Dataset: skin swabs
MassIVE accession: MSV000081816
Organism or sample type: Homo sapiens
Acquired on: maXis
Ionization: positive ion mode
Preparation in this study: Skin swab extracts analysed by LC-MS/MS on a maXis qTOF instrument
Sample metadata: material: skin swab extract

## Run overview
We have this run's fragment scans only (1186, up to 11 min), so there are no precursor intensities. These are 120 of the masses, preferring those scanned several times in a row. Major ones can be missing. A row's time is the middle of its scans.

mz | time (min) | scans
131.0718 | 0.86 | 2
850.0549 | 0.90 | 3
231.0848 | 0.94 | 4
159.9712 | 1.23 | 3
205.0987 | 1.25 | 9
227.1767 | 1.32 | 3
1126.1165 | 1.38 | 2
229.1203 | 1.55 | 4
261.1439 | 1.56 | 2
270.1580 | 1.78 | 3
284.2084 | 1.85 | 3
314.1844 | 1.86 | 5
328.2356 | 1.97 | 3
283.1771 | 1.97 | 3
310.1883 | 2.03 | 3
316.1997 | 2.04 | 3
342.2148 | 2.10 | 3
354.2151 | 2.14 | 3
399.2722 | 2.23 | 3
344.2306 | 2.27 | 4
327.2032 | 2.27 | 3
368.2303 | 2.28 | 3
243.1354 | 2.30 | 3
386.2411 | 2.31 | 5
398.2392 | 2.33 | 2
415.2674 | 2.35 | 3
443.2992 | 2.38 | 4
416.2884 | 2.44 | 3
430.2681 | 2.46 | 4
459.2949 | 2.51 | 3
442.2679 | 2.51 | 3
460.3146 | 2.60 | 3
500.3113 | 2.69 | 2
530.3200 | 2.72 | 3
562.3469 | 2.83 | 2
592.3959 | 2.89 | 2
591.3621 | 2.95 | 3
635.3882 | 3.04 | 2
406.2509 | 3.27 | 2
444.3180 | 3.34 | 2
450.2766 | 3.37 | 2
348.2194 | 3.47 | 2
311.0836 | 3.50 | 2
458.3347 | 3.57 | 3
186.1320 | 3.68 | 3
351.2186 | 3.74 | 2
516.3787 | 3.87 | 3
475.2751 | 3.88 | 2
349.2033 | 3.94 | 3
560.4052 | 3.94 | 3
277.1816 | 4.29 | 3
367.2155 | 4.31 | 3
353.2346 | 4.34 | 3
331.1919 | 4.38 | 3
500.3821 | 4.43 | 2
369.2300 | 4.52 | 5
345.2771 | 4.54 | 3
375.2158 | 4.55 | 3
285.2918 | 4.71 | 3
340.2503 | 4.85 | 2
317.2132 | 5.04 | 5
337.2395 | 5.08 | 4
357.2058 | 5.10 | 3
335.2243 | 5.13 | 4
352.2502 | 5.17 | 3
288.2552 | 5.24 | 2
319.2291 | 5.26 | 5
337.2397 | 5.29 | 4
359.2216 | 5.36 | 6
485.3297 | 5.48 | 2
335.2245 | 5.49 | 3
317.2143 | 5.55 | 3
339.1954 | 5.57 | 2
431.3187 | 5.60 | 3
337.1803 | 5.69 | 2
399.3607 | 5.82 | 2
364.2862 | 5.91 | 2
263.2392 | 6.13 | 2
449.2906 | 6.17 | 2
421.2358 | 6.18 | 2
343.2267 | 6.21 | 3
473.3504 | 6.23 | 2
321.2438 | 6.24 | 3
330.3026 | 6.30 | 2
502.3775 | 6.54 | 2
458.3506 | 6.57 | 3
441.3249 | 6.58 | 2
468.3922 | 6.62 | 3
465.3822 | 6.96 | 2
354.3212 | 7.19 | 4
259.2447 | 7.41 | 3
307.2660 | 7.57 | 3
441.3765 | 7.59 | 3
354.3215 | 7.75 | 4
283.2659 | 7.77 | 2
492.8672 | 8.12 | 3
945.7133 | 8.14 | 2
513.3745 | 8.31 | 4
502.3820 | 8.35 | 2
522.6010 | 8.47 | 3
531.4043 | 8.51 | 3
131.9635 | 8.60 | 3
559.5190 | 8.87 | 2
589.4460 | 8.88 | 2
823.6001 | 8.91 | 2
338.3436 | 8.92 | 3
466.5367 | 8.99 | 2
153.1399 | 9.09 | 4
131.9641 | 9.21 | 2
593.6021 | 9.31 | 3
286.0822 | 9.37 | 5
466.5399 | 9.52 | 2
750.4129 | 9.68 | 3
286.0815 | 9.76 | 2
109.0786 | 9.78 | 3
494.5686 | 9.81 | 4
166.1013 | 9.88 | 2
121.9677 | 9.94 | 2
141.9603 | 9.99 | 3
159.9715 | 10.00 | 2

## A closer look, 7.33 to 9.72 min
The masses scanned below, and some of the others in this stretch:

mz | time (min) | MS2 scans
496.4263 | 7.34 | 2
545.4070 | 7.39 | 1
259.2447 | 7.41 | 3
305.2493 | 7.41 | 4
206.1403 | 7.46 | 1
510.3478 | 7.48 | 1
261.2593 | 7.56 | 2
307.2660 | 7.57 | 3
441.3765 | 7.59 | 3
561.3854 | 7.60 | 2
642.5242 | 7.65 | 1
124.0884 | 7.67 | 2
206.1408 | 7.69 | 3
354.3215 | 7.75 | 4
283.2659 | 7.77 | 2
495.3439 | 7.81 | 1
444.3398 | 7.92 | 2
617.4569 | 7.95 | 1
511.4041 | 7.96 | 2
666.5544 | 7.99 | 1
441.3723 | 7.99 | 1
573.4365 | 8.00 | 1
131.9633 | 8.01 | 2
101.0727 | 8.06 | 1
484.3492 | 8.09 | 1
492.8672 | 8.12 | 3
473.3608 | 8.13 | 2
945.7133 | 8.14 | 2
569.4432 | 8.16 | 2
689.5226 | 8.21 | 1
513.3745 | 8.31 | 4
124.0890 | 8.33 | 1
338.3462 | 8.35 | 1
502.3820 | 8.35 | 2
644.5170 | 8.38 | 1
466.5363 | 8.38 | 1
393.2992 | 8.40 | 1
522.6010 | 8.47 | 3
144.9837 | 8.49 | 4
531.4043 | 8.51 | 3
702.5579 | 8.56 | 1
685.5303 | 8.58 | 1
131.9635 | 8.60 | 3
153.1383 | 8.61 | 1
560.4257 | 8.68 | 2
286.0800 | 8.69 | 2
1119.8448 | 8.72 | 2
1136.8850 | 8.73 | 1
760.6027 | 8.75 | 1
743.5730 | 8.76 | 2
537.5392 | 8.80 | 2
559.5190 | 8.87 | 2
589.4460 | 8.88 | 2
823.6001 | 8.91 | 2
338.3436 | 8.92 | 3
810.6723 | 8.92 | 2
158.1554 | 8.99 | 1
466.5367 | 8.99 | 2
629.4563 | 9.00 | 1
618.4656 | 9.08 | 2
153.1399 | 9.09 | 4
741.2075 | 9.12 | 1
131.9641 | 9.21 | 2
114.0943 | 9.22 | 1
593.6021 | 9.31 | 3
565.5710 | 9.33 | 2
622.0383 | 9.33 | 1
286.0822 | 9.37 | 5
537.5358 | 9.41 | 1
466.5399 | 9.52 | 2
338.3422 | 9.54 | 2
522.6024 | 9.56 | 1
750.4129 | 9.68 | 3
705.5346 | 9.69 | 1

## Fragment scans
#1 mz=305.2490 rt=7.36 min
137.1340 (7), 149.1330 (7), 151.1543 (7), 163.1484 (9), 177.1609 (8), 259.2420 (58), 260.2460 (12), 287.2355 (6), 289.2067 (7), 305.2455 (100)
Mass differences fit CH2O2 to 259.2420. C20H33O2+; most likely C20H32O2 as [M+H]+. No structure assigned. This scan alone may not settle the call. Estimated probability 0.77.

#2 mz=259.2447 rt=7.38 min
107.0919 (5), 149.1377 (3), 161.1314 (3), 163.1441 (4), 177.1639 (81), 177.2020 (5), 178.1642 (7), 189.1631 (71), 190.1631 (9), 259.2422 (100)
Composition C19H31+; not identified further. This scan alone may not settle the call. Estimated probability 0.98.
Candidates, with the chance of each: 5alpha-Androstan-3beta-ol, CC12CCCC1C1CCC3CC(O)CCC3(C)C1CC2 as [M+H-H2O]+, p=0.08; CCCC=CC=C(C)C=CC1=C(C)CCCC1(C)C as [M+H]+, p=0.05; something else, p=0.87

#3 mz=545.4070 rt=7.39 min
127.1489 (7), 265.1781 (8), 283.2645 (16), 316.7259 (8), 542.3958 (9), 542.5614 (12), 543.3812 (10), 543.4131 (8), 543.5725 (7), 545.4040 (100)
Tentative composition C28H58NaO8+. This ion alone may not settle the call.

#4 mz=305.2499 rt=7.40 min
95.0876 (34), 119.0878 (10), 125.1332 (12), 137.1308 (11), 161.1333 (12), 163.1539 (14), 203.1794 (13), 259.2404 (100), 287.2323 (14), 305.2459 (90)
Peaks explained: 259.2404 C19H31+, 203.1794 C15H23+, 161.1333 C12H17+. C20H33O2+; most likely C20H32O2 as [M+H]+. No structure assigned. Estimated probability 0.80.
Candidates for C20H32O2 [M+H]+, with the chance of each: Copalic acid, C=C1CCC2C(C)(C)CCCC2(C)C1CCC(C)=CC(=O)O, p=0.30; CC(C)C1CCC2(C)C(CCC3C4(C)CCCC32OC4=O)C1, p=0.04; something else, p=0.66

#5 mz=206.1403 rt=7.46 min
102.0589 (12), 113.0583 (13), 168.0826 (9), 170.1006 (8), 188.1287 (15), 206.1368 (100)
Mass differences fit H2O to 188.1287. Assigned ions: 188.1287 C9H18NO3+, 113.0583 C6H9O2+. [M+H]+ of C9H19NO4; a weak lead is Dexpanthenol, CC(C)(CO)C(O)C(=O)NCCCO or something close to it.

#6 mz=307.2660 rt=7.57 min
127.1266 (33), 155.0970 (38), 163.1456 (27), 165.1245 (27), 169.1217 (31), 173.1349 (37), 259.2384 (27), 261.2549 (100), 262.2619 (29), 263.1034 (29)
Tentative composition C20H35O2+. This scan alone may not settle the call.

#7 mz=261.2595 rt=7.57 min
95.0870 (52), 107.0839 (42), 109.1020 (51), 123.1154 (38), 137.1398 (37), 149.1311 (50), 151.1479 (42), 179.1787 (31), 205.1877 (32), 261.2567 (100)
Tentative composition C19H33+. Estimated probability 0.62.

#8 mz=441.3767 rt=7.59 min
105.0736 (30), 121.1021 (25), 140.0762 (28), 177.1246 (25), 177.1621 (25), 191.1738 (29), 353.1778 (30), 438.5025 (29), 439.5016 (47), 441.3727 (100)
Tentative composition C30H49O2+. This scan alone may not settle the call. Much of the strong signal is not assigned to this ion.

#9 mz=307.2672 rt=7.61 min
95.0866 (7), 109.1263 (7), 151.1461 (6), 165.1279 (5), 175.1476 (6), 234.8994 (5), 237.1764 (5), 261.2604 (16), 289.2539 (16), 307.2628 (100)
Mass differences fit CH2O2 to 261.2604. Small ions: 95.0866 C7H11+. No confident formula. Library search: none.

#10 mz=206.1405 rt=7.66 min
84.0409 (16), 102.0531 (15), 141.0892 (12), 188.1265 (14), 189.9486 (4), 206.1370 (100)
Assigned ions: 188.1265 C9H18NO3+, 102.0531 C4H8NO2+. Tentative composition C9H20NO4+. Estimated probability 0.60.
Candidates for C9H19NO4 [M+H]+, with the chance of each: Dexpanthenol, CC(C)(CO)C(O)C(=O)NCCCO, p=0.43; something else, p=0.57

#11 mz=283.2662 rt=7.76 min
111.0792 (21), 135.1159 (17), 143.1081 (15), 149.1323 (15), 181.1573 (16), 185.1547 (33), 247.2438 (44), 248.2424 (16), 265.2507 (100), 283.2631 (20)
Mass differences fit 2 H2O to 247.2438. Tentative composition C18H35O2+. This scan alone may not settle the call. Estimated probability 0.78.

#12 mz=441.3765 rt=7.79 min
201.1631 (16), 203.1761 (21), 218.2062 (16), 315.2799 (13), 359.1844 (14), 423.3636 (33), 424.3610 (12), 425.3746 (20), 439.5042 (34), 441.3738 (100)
Mass differences fit H2O to 423.3636. Tentative composition C30H49O2+. This scan alone may not settle the call.

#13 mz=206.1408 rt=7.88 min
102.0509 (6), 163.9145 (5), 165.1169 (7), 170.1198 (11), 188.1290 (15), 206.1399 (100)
Mass differences fit H2O to 188.1290, 2 H2O to 170.1198. Composition C9H20NO4+; not identified further.

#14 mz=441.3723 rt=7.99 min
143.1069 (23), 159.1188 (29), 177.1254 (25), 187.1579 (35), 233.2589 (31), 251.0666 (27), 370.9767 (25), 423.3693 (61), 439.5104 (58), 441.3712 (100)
Tentative composition C30H49O2+. This scan alone may not settle the call. Much of the strong signal is not assigned to this ion.

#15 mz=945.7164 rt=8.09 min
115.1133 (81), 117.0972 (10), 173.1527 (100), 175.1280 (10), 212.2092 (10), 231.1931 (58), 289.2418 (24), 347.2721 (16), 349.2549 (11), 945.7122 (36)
Small ions: 115.1133 C7H15O+. No confident formula. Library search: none.

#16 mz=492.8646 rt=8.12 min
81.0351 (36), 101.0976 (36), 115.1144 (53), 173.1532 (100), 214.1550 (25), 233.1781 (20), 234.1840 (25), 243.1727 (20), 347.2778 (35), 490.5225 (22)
Small ions: 101.0976 C6H13O+, 81.0351 C5H5O+. No confident formula. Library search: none.

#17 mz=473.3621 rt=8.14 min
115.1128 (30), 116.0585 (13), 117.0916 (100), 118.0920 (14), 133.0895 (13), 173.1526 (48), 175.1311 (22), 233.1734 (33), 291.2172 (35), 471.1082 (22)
Peaks explained: 233.1734 C12H25O4+, 173.1526 C10H21O2+, 117.0916 C6H13O2+, 115.1128 C7H15O+. Tentative composition C30H49O4+. Estimated probability 0.69.
Candidates for C30H48O4 [M+H]+, with the chance of each: Echinocystic acid, CC1(C)CCC2(C(=O)O)C(O)CC3(C)C(=CCC4C5(C)CCC(O)C(C)(C)C5CCC43C)C2C1, p=0.07; Hederagenin, CC1(C)CCC2(C(=O)O)CCC3(C)C(=CCC4C5(C)CCC(O)C(C)(CO)C5CCC43C)C2C1, p=0.04; Pomolic acid, CC1CCC2(C(=O)O)CCC3(C)C(=CCC4C5(C)CCC(O)C(C)(C)C5CCC43C)C2C1(C)O, p=0.03; something else, p=0.86

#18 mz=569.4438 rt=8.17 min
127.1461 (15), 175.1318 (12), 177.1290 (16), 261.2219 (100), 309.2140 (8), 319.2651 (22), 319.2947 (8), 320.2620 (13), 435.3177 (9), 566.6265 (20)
Small ions: 127.1461 C9H19+. Formula candidates: C32H62N2O4P+ 0.16. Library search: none.

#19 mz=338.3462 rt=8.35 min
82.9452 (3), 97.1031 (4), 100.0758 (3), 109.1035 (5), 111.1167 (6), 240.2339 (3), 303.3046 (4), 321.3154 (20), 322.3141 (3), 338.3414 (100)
Small ions: 111.1167 C8H15+. No confident formula. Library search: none.

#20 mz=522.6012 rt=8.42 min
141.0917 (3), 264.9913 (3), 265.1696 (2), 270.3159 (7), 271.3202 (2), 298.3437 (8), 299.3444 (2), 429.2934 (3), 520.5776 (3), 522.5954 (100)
Tentative composition C36H76N+. This spectrum alone may not be enough to confirm it.

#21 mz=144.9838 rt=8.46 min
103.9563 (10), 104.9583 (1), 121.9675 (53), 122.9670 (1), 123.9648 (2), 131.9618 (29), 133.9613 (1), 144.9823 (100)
Tentative composition C5H2N2NaS+.

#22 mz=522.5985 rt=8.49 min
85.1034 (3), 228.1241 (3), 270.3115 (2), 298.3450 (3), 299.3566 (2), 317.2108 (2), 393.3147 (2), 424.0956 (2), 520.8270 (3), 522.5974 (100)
Tentative composition C36H76N+. This scan alone may not settle the call.

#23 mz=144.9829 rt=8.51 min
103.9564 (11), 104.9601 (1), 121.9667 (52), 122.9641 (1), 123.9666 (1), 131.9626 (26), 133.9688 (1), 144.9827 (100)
Reads as chromium adduct ion (CrC2H7NO3+). Estimated probability 0.86.

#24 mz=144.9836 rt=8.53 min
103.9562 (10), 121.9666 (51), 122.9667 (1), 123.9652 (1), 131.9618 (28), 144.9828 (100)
Reads as chromium adduct ion (CrC2H7NO3+). Estimated probability 0.86.

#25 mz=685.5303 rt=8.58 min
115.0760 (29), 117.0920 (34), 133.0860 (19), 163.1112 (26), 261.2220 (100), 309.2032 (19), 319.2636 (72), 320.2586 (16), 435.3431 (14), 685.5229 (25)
No confident formula. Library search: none.

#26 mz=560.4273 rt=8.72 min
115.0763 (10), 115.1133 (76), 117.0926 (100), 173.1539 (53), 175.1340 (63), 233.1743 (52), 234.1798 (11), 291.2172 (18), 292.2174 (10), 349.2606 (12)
Small ions: 117.0926 C6H13O2+, 115.1133 C7H15O+. Formula candidates: C34H58NO5+ 0.18. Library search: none.

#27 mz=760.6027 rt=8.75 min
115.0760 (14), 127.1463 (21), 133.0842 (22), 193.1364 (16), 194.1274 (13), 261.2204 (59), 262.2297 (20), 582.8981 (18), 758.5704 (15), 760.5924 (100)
Small ions: 127.1463 C9H19+. No confident formula. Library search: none.

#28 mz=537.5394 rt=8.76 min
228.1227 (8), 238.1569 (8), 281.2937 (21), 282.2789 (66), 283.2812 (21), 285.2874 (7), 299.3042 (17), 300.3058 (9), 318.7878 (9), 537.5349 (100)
[M+H]+ of C34H68N2O2; a weak lead is N-[2-(hexadecanoylamino)ethyl]hexadecanamide, CCCCCCCCCCCCCCCC(=O)NCCNC(=O)CCCCCCCCCCCCCCC or something close to it. Estimated probability 0.61. Class: Fatty Acyls. This scan alone may not settle the call.

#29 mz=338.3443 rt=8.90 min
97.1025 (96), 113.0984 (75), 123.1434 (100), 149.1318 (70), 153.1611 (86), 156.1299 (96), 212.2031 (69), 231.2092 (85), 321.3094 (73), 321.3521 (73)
Tentative composition C22H44NO+. This scan alone may not settle the call.

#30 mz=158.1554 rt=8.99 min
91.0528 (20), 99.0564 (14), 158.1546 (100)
Tentative composition C9H20NO+. This scan alone may not settle the call.

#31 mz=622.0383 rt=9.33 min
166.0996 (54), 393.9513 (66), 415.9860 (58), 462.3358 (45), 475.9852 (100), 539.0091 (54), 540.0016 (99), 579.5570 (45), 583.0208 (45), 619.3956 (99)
Mass differences fit C6H10O4 to 475.9852. No confident formula. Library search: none.

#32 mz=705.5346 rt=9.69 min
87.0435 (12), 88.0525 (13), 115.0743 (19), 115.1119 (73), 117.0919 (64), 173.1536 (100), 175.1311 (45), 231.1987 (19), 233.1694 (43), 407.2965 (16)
Small ions: 87.0435 C4H7O2+. No confident formula. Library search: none.

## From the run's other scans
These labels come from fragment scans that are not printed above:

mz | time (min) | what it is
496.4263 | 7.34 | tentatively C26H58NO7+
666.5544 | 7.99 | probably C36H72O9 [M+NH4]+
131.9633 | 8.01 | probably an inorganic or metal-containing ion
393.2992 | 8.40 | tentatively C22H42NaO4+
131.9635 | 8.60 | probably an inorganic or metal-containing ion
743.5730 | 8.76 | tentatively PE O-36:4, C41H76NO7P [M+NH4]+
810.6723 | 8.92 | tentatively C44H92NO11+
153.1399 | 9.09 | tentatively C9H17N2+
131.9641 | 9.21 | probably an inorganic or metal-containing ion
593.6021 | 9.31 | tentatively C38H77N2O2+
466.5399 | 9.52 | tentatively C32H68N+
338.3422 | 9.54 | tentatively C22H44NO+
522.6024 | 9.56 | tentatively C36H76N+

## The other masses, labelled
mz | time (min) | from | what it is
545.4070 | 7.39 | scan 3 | tentatively C28H58NaO8+
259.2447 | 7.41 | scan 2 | probably C19H31+
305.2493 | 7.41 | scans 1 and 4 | probably C20H32O2 [M+H]+
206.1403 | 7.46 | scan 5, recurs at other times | tentatively Dexpanthenol or an isomer, C9H19NO4 [M+H]+ (perhaps background, or a peak's tail)
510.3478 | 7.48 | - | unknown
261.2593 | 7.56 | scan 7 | tentatively C19H33+
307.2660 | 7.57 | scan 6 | tentatively C20H35O2+
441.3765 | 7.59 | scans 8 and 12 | tentatively C30H49O2+ (the spectrum may be mixed)
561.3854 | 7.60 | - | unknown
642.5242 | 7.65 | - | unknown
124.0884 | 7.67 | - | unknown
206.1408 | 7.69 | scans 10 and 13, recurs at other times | tentatively C9H20NO4+ (perhaps background, or a peak's tail)
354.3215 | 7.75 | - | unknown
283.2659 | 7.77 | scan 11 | tentatively C18H35O2+
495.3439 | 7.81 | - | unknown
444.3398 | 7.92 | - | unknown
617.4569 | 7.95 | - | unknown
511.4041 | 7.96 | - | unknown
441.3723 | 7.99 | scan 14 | tentatively C30H49O2+ (the spectrum may be mixed)
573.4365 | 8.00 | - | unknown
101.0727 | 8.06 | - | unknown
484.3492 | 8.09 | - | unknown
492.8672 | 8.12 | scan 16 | unknown
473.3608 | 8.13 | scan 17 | tentatively C30H49O4+
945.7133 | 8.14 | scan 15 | unknown
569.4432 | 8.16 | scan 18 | unknown
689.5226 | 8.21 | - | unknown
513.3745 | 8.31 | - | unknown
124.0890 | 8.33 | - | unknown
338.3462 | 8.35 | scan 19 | unknown
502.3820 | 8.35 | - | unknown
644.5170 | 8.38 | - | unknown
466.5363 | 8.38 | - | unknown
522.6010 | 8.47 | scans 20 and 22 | tentatively C36H76N+
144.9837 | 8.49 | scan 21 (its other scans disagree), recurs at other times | tentatively C5H2N2NaS+ (perhaps background, or a peak's tail)
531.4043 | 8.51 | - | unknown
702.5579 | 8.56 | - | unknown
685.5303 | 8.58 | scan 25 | unknown
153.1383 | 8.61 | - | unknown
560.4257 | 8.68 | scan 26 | unknown
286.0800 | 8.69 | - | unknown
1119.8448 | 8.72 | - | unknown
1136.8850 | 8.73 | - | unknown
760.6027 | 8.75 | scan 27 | unknown
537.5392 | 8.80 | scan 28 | tentatively N-[2-(hexadecanoylamino)ethyl]hexadecanamide or an isomer, C34H68N2O2 [M+H]+, usually a lab contaminant
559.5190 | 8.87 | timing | probably [M+Na]+ of the molecule that gives 537.5392 (tentatively N-[2-(hexadecanoylamino)ethyl]hexadecanamide or an isomer), usually a lab contaminant
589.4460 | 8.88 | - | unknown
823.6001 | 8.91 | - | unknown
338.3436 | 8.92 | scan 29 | tentatively C22H44NO+
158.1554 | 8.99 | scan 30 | tentatively C9H20NO+
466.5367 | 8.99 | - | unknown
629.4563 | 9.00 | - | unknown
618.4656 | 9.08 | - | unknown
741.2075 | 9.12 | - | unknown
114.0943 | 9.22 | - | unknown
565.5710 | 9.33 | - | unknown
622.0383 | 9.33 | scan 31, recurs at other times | unknown (perhaps background, or a peak's tail)
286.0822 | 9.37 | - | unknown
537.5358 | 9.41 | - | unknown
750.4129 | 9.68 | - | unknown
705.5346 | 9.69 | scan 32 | unknown

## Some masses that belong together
- At 8.80 min, 2 masses probably come from one molecule, tentatively N-[2-(hexadecanoylamino)ethyl]hexadecanamide or an isomer (C34H68N2O2), usually a lab contaminant: 537.5392 [M+H]+ and 559.5190 [M+Na]+.